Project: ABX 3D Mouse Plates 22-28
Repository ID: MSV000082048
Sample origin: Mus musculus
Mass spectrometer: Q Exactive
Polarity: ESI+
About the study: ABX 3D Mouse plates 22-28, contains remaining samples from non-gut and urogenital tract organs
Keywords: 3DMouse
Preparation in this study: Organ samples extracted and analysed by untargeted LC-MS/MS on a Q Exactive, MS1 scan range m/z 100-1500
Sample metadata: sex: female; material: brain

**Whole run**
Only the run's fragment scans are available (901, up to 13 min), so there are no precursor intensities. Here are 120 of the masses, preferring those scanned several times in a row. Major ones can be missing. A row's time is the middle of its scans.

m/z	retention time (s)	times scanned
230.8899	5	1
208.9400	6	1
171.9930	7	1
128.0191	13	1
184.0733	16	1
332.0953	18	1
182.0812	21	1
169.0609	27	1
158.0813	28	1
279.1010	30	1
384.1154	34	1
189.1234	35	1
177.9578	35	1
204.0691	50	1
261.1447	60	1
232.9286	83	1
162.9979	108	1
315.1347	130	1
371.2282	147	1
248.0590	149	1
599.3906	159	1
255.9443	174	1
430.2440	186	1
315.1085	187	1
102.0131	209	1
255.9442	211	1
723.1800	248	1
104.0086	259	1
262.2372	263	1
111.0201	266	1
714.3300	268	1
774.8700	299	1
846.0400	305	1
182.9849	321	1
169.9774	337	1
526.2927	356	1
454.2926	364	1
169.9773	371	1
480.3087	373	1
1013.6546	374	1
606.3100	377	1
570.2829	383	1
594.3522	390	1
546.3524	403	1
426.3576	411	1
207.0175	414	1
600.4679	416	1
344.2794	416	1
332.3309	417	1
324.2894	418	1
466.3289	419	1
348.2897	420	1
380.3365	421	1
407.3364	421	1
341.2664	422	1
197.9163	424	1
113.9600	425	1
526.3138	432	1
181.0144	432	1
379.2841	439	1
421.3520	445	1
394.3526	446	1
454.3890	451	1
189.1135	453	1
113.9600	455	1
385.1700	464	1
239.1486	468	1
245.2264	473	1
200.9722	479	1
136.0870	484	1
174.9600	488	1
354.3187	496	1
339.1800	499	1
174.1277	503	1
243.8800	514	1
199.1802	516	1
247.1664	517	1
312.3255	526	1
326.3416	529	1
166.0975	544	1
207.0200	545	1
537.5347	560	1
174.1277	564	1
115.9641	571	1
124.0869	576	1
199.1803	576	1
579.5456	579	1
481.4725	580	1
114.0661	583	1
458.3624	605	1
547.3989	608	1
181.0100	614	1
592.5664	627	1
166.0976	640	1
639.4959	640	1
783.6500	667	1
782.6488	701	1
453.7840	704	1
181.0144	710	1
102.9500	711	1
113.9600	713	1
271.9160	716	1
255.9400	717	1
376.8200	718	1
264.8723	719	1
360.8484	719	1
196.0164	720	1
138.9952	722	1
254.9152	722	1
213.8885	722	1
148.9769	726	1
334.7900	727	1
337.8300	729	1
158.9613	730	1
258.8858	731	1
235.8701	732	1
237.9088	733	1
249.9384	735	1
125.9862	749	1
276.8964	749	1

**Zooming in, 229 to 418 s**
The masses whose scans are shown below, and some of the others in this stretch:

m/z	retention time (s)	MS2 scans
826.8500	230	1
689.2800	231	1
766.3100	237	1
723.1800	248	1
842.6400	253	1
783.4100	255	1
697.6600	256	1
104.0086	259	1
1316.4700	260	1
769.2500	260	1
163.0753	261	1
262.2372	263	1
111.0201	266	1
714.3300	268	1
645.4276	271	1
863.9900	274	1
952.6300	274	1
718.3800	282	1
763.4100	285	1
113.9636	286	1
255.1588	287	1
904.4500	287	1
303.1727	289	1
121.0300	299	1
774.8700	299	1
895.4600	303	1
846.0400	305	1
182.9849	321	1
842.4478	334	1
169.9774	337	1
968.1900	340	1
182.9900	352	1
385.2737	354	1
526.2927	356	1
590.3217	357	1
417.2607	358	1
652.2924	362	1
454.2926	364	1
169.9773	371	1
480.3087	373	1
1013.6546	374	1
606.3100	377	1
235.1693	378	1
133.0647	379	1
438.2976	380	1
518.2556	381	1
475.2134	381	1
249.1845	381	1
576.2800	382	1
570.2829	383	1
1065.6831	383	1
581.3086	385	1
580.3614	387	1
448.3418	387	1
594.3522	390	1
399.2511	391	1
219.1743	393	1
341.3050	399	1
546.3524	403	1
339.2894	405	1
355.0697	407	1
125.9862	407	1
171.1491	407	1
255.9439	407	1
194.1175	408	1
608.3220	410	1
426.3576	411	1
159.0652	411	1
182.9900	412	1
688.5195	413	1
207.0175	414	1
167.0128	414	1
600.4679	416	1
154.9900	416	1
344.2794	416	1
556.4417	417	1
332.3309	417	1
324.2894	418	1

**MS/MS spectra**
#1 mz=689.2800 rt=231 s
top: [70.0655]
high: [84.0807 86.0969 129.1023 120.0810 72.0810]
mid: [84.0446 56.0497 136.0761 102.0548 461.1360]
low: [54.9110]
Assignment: Fragments with one fitting formula: 136.0761 C8H10NO+, 129.1023 C6H13N2O+, 120.0810 C8H10N+, 102.0548 C4H8NO2+, 86.0969 C5H12N+, 84.0807 C5H10N+, 84.0446 C4H6NO+, 72.0810 C4H10N+, 70.0655 C4H8N+, 56.0497 C3H6N+. Commonly read as 120.0810 (phenylalanine immonium), 86.0969 (leucine or isoleucine immonium), 84.0807 (lysine or pipecolate immonium), though other structures fit.

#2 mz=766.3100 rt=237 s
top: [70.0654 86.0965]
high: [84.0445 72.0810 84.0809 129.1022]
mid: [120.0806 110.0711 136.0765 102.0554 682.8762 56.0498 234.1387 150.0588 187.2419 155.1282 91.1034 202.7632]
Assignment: Fragments with one fitting formula: 129.1022 C6H13N2O+, 120.0806 C8H10N+, 110.0711 C5H8N3+, 102.0554 C4H8NO2+, 86.0965 C5H12N+, 84.0809 C5H10N+, 84.0445 C4H6NO+, 72.0810 C4H10N+, 70.0654 C4H8N+, 56.0498 C3H6N+. Commonly read as 86.0965 (leucine or isoleucine immonium), 84.0809 (lysine or pipecolate immonium), 84.0445 (glutamate or glutamine fragment), though other structures fit.

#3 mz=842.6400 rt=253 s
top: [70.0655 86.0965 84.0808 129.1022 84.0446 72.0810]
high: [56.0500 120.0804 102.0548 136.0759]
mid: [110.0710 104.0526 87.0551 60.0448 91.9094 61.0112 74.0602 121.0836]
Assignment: Fragments with one fitting formula: 136.0759 C8H10NO+, 129.1022 C6H13N2O+, 120.0804 C8H10N+, 110.0710 C5H8N3+, 102.0548 C4H8NO2+, 87.0551 C3H7N2O+, 86.0965 C5H12N+, 84.0808 C5H10N+, 84.0446 C4H6NO+, 74.0602 C3H8NO+, 72.0810 C4H10N+, 70.0655 C4H8N+, 60.0448 C2H6NO+, 56.0500 C3H6N+. Commonly read as 136.0759 (tyrosine immonium), 120.0804 (phenylalanine immonium), 110.0710 (histidine immonium), though other structures fit.

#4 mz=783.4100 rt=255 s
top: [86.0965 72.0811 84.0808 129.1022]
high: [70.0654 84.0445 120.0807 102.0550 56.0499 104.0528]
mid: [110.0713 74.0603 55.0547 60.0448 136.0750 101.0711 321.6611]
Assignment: Fragments with one fitting formula: 129.1022 C6H13N2O+, 120.0807 C8H10N+, 110.0713 C5H8N3+, 102.0550 C4H8NO2+, 101.0711 C4H9N2O+, 86.0965 C5H12N+, 84.0808 C5H10N+, 84.0445 C4H6NO+, 74.0603 C3H8NO+, 72.0811 C4H10N+, 70.0654 C4H8N+, 60.0448 C2H6NO+, 56.0499 C3H6N+, 55.0547 C4H7+. Commonly read as 120.0807 (phenylalanine immonium), 110.0713 (histidine immonium), 86.0965 (leucine or isoleucine immonium), though other structures fit.

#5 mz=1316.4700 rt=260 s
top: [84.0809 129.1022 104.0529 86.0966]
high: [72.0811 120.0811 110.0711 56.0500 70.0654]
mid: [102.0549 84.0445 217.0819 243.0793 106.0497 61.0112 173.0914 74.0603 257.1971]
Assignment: Fragments with one fitting formula: 173.0914 C7H13N2O3+, 129.1022 C6H13N2O+, 120.0811 C8H10N+, 110.0711 C5H8N3+, 106.0497 C3H8NO3+, 102.0549 C4H8NO2+, 86.0966 C5H12N+, 84.0809 C5H10N+, 84.0445 C4H6NO+, 74.0603 C3H8NO+, 72.0811 C4H10N+, 70.0654 C4H8N+, 56.0500 C3H6N+. Commonly read as 120.0811 (phenylalanine immonium), 110.0711 (histidine immonium), 86.0966 (leucine or isoleucine immonium), though other structures fit.

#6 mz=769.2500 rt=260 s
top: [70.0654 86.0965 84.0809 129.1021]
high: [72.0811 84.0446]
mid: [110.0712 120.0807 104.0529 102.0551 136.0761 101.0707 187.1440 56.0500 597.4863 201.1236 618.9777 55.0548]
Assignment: Fragments with one fitting formula: 136.0761 C8H10NO+, 129.1021 C6H13N2O+, 120.0807 C8H10N+, 110.0712 C5H8N3+, 102.0551 C4H8NO2+, 101.0707 C4H9N2O+, 86.0965 C5H12N+, 84.0809 C5H10N+, 84.0446 C4H6NO+, 72.0811 C4H10N+, 70.0654 C4H8N+, 56.0500 C3H6N+, 55.0548 C4H7+. Commonly read as 120.0807 (phenylalanine immonium), 110.0712 (histidine immonium), 86.0965 (leucine or isoleucine immonium), though other structures fit.

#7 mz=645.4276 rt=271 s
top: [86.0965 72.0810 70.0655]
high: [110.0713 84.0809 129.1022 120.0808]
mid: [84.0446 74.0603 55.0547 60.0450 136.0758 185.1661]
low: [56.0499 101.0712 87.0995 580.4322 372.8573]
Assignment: Fragments with one fitting formula: 136.0758 C8H10NO+, 129.1022 C6H13N2O+, 120.0808 C8H10N+, 110.0713 C5H8N3+, 86.0965 C5H12N+, 84.0809 C5H10N+, 84.0446 C4H6NO+, 74.0603 C3H8NO+, 72.0810 C4H10N+, 70.0655 C4H8N+, 60.0450 C2H6NO+, 55.0547 C4H7+. Commonly read as 120.0808 (phenylalanine immonium), 110.0713 (histidine immonium), 86.0965 (leucine or isoleucine immonium), though other structures fit.

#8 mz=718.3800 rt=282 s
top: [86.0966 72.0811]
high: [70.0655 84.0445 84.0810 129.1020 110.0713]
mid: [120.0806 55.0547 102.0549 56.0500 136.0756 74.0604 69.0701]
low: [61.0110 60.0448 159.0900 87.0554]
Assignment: Fragments with one fitting formula: 136.0756 C8H10NO+, 129.1020 C6H13N2O+, 120.0806 C8H10N+, 110.0713 C5H8N3+, 102.0549 C4H8NO2+, 86.0966 C5H12N+, 84.0810 C5H10N+, 84.0445 C4H6NO+, 74.0604 C3H8NO+, 72.0811 C4H10N+, 70.0655 C4H8N+, 69.0701 C5H9+, 56.0500 C3H6N+, 55.0547 C4H7+. Commonly read as 120.0806 (phenylalanine immonium), 110.0713 (histidine immonium), 86.0966 (leucine or isoleucine immonium), though other structures fit.

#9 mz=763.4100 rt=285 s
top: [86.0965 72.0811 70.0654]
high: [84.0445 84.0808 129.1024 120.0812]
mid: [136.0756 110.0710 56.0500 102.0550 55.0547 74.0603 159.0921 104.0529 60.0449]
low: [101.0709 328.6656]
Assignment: Fragments with one fitting formula: 159.0921 C10H11N2+, 136.0756 C8H10NO+, 129.1024 C6H13N2O+, 120.0812 C8H10N+, 110.0710 C5H8N3+, 102.0550 C4H8NO2+, 86.0965 C5H12N+, 84.0808 C5H10N+, 84.0445 C4H6NO+, 74.0603 C3H8NO+, 72.0811 C4H10N+, 70.0654 C4H8N+, 60.0449 C2H6NO+, 56.0500 C3H6N+, 55.0547 C4H7+. Commonly read as 136.0756 (tyrosine immonium), 120.0812 (phenylalanine immonium), 110.0710 (histidine immonium), though other structures fit.

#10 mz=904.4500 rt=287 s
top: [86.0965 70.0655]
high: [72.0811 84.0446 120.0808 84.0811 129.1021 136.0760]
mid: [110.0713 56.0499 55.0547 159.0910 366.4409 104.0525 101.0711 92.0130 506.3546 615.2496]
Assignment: Fragments with one fitting formula: 136.0760 C8H10NO+, 129.1021 C6H13N2O+, 120.0808 C8H10N+, 110.0713 C5H8N3+, 101.0711 C4H9N2O+, 86.0965 C5H12N+, 84.0811 C5H10N+, 84.0446 C4H6NO+, 72.0811 C4H10N+, 70.0655 C4H8N+, 56.0499 C3H6N+, 55.0547 C4H7+. Commonly read as 136.0760 (tyrosine immonium), 120.0808 (phenylalanine immonium), 86.0965 (leucine or isoleucine immonium), though other structures fit.

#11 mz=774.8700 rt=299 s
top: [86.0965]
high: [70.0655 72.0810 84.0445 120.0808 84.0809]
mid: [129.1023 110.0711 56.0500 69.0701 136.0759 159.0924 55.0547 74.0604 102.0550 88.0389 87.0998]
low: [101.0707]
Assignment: Fragments with one fitting formula: 159.0924 C10H11N2+, 136.0759 C8H10NO+, 129.1023 C6H13N2O+, 120.0808 C8H10N+, 110.0711 C5H8N3+, 102.0550 C4H8NO2+, 88.0389 C3H6NO2+, 86.0965 C5H12N+, 84.0809 C5H10N+, 84.0445 C4H6NO+, 74.0604 C3H8NO+, 72.0810 C4H10N+, 70.0655 C4H8N+, 69.0701 C5H9+, 56.0500 C3H6N+, 55.0547 C4H7+. Commonly read as 120.0808 (phenylalanine immonium), 110.0711 (histidine immonium), 86.0965 (leucine or isoleucine immonium), though other structures fit.

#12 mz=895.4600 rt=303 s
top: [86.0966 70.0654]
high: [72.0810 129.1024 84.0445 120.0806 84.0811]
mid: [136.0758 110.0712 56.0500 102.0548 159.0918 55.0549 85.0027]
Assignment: Fragments with one fitting formula: 159.0918 C10H11N2+, 136.0758 C8H10NO+, 129.1024 C6H13N2O+, 120.0806 C8H10N+, 110.0712 C5H8N3+, 102.0548 C4H8NO2+, 86.0966 C5H12N+, 84.0811 C5H10N+, 84.0445 C4H6NO+, 72.0810 C4H10N+, 70.0654 C4H8N+, 56.0500 C3H6N+, 55.0549 C4H7+. Commonly read as 136.0758 (tyrosine immonium), 120.0806 (phenylalanine immonium), 110.0712 (histidine immonium), though other structures fit.

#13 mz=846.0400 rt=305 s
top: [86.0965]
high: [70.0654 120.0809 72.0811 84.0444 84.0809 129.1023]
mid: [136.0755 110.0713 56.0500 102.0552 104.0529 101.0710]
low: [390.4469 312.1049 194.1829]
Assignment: Fragments with one fitting formula: 136.0755 C8H10NO+, 129.1023 C6H13N2O+, 120.0809 C8H10N+, 110.0713 C5H8N3+, 102.0552 C4H8NO2+, 101.0710 C4H9N2O+, 86.0965 C5H12N+, 84.0809 C5H10N+, 84.0444 C4H6NO+, 72.0811 C4H10N+, 70.0654 C4H8N+, 56.0500 C3H6N+. Commonly read as 136.0755 (tyrosine immonium), 120.0809 (phenylalanine immonium), 110.0713 (histidine immonium), though other structures fit.

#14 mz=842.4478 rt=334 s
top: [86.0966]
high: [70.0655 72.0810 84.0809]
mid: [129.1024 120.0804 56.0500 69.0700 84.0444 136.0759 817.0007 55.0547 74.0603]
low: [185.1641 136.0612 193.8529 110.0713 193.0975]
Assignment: Fragments with one fitting formula: 136.0759 C8H10NO+, 129.1024 C6H13N2O+, 120.0804 C8H10N+, 86.0966 C5H12N+, 84.0809 C5H10N+, 84.0444 C4H6NO+, 74.0603 C3H8NO+, 72.0810 C4H10N+, 70.0655 C4H8N+, 69.0700 C5H9+, 56.0500 C3H6N+, 55.0547 C4H7+. Commonly read as 120.0804 (phenylalanine immonium), 86.0966 (leucine or isoleucine immonium), 84.0809 (lysine or pipecolate immonium), though other structures fit.

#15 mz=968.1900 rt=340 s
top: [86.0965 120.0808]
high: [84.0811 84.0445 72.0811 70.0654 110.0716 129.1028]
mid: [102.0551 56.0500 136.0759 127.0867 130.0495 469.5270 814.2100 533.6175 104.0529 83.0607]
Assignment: Fragments with one fitting formula: 136.0759 C8H10NO+, 130.0495 C5H8NO3+, 129.1028 C6H13N2O+, 127.0867 C6H11N2O+, 120.0808 C8H10N+, 110.0716 C5H8N3+, 102.0551 C4H8NO2+, 86.0965 C5H12N+, 84.0811 C5H10N+, 84.0445 C4H6NO+, 83.0607 C4H7N2+, 72.0811 C4H10N+, 70.0654 C4H8N+, 56.0500 C3H6N+. Commonly read as 120.0808 (phenylalanine immonium), 110.0716 (histidine immonium), 86.0965 (leucine or isoleucine immonium), though other structures fit.

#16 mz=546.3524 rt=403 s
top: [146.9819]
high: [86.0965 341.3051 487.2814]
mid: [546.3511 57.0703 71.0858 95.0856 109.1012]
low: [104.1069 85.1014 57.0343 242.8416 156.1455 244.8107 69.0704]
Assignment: C26H54NNaO7P+; most likely C26H54NO7P as [M+Na]+. No structure assigned. (p = 0.99).
Peak assignments: 57.0703 = C4H9+ | 71.0858 = C5H11+ | 85.1014 = C6H13+ | 86.0965 = C5H12N+ | 95.0856 = C7H11+ | 104.1069 = C5H14NO+ | 109.1012 = C8H13+ | 146.9819 = C2H5NaO4P+ | 341.3051 = C21H41O3+ | 487.2814 = C23H45NaO7P+ | 546.3511 = precursor

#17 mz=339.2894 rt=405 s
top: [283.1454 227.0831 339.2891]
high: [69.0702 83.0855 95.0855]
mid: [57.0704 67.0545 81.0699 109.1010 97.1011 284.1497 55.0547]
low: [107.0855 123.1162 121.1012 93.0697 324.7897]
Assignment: The ion is C21H39O3+.

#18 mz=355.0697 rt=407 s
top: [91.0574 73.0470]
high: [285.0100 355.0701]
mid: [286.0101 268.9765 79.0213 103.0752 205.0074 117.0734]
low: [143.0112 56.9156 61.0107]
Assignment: Likely siloxane background ion. (p = 0.95)

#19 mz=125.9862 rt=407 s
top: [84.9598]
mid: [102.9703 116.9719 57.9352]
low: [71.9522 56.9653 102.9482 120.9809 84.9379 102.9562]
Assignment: Likely inorganic or metal-containing ion. (p = 0.80)

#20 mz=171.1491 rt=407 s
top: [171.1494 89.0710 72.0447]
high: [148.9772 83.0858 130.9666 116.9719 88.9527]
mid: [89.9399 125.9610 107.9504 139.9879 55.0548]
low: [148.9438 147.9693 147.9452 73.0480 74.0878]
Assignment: Tentatively 3-Cyclohexyl-1,1-dimethylurea, CN(C)C(=O)NC1CCCCC1 (C9H18N2O, [M+H]+). (p = 0.56).
Peak assignments: 55.0548 = C4H7+ | 72.0447 = C3H6NO+ | 83.0858 = C6H11+ | 89.0710 = C3H9N2O+ | 171.1494 = precursor
Candidates for C9H18N2O [M+H]+, with the chance of each: 0.56 3-Cyclohexyl-1,1-dimethylurea, CN(C)C(=O)NC1CCCCC1 | 0.44 none of these

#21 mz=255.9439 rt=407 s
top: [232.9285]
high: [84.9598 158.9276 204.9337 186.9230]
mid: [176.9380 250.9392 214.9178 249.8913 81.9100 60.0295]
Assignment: Likely inorganic or metal-containing ion. (p = 0.80)

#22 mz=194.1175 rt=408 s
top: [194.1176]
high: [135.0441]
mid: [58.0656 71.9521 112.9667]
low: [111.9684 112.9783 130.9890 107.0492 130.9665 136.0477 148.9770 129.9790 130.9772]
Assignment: C11H16NO2+; most likely C11H16NO2 as [M]+. No structure assigned. (p = 0.80).
Peak assignments: 58.0656 = C3H8N+ | 107.0492 = C7H7O+ | 135.0441 = C8H7O2+ | 194.1176 = precursor
Candidates for C11H16NO2 [M]+, with the chance of each: 0.48 (4-carboxyphenyl)methyl-trimethylazanium, C[N+](C)(C)Cc1ccc(C(=O)O)cc1 | 0.03 (3-carboxyphenyl)methyl-trimethylazanium, C[N+](C)(C)Cc1cccc(C(=O)O)c1 | 0.49 none of these

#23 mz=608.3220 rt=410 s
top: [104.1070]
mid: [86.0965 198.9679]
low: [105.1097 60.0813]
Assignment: Best ion formula, uncertain: C28H51NO11P+. This scan alone may not settle the call. (p = 0.68).
Peak assignments: 86.0965 = C5H12N+ | 104.1070 = C5H14NO+
Candidates for C28H50NO11P [M+H]+, with the chance of each: 0.23 2-(prostaglandin G2)-glycero-3-phosphocholine, CCCCCC(C=CC1C2CC(OO2)C1CC=CCCCC(=O)OC(CO)COP(=O)([O-])OCC[N+](C)(C)C)OO | 0.05 CCCCCC(O)C=CC1C(O)CC(O)C1CC=CCC(=O)OCC(COP(=O)([O-])OCC[N+](C)(C)C)OC(C)=O | 0.03 CCCCCC(O)C=CC1C(O)CC(O)C1CC=CCC(=O)OC(COC(C)=O)COP(=O)([O-])OCC[N+](C)(C)C | 0.69 none of these

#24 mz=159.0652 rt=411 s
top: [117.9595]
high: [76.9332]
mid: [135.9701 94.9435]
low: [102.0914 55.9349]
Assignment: Likely inorganic or metal-containing ion. (p = 0.80)

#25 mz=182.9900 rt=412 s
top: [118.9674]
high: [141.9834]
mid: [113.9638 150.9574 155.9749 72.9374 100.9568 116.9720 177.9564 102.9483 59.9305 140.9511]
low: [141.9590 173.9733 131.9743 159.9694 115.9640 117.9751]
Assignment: Likely inorganic or metal-containing ion. (p = 0.80)

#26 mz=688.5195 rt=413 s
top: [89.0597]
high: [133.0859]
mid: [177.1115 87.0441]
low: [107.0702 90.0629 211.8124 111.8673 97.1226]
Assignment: C34H74NO12+; most likely C34H70O12 as [M+NH4]+. No structure assigned. (p = 0.87).
Peak assignments: 87.0441 = C4H7O2+ | 89.0597 = C4H9O2+ | 133.0859 = C6H13O3+ | 177.1115 = C8H17O4+
Candidates for C34H70O12 [M+NH4]+, with the chance of each: 0.36 CCCCCCCCCCCCOCCOCCOCCOCCOCCOCCOCCOCCOCCOCCOCCO | 0.04 CCCCCCCCCCC(C)OCCOCCOCCOCCOCCOCCOCCOCCOCCOCCOCCO (in silico) | 0.60 none of these

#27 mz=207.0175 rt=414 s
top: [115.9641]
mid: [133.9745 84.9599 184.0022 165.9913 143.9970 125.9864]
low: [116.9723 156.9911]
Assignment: Likely inorganic or metal-containing ion. (p = 0.80)

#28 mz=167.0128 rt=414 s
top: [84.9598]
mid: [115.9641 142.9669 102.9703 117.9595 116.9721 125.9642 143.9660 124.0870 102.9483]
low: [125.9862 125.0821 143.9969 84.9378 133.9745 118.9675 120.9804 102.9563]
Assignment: Likely inorganic or metal-containing ion. (p = 0.80)

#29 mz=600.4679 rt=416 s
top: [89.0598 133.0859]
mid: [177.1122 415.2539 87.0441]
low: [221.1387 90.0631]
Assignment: [M+NH4]+ of C30H62O10; probably Polidocanol, CCCCCCCCCCCCOCCOCCOCCOCCOCCOCCOCCOCCOCCO or a near isomer. (p = 0.86). Likely class: Organooxygen compounds.
Peak assignments: 87.0441 = C4H7O2+ | 89.0598 = C4H9O2+ | 133.0859 = C6H13O3+ | 177.1122 = C8H17O4+ | 415.2539 = C18H39O10+

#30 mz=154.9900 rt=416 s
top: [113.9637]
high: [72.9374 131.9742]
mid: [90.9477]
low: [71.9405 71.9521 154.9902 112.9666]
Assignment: Likely inorganic or metal-containing ion. (p = 0.80)

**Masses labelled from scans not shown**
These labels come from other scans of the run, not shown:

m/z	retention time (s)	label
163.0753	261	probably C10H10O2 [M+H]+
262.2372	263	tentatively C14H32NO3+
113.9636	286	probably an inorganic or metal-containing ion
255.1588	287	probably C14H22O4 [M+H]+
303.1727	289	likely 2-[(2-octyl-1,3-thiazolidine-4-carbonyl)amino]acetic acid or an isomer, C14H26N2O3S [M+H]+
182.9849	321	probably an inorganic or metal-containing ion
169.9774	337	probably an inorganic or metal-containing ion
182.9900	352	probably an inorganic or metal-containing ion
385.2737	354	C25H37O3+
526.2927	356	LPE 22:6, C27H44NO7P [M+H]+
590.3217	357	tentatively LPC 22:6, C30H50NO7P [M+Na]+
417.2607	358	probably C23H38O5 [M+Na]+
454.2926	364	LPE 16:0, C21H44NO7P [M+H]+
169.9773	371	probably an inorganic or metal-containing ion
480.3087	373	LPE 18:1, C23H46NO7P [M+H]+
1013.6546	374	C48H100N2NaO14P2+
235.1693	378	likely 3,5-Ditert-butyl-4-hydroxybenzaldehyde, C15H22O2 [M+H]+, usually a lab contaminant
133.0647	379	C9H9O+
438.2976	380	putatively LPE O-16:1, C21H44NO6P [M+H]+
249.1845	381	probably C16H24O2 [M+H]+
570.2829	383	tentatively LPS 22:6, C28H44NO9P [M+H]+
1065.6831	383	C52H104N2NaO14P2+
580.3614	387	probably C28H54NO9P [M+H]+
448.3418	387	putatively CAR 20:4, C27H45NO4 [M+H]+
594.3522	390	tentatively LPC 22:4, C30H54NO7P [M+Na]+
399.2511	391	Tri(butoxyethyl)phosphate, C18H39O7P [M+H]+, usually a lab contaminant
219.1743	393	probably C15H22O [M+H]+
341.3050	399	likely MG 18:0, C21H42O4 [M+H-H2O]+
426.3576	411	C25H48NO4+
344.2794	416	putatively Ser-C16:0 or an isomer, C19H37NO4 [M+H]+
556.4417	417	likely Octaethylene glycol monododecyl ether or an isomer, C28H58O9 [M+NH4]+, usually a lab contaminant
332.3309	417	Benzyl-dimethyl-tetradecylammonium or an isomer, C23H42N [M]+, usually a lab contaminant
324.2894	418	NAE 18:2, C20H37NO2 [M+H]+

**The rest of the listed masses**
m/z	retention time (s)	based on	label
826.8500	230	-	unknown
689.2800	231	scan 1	unknown
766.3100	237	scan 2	unknown
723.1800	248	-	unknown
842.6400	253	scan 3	unknown
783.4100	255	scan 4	unknown
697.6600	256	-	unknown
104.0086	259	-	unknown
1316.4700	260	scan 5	unknown
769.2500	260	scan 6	unknown
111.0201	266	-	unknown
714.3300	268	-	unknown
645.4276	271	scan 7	unknown
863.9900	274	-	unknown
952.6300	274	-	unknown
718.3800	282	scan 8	unknown
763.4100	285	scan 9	unknown
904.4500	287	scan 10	unknown
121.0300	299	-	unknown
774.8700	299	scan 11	unknown
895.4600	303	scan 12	unknown
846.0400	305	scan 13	unknown
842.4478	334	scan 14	unknown
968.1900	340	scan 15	unknown
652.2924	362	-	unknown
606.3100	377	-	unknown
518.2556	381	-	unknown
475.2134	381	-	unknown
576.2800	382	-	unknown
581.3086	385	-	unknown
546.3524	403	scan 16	probably C26H54NO7P [M+Na]+
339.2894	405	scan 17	probably C21H39O3+
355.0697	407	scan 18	probably a siloxane background ion
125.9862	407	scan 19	probably an inorganic or metal-containing ion
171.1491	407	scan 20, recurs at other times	tentatively 3-Cyclohexyl-1,1-dimethylurea, C9H18N2O [M+H]+ (perhaps background, or a peak's tail)
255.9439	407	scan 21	probably an inorganic or metal-containing ion
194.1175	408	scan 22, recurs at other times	probably C11H16NO2 [M]+ (perhaps background, or a peak's tail)
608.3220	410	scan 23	tentatively C28H51NO11P+
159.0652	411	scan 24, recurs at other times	probably an inorganic or metal-containing ion (perhaps background, or a peak's tail)
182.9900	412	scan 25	probably an inorganic or metal-containing ion
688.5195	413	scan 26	probably C34H70O12 [M+NH4]+, in a PEG-type series, so probably a contaminant
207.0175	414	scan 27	probably an inorganic or metal-containing ion
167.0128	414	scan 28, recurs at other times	probably an inorganic or metal-containing ion (perhaps background, or a peak's tail)
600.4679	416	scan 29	likely Polidocanol or an isomer, C30H62O10 [M+NH4]+, usually a lab contaminant
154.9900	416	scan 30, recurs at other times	probably an inorganic or metal-containing ion (perhaps background, or a peak's tail)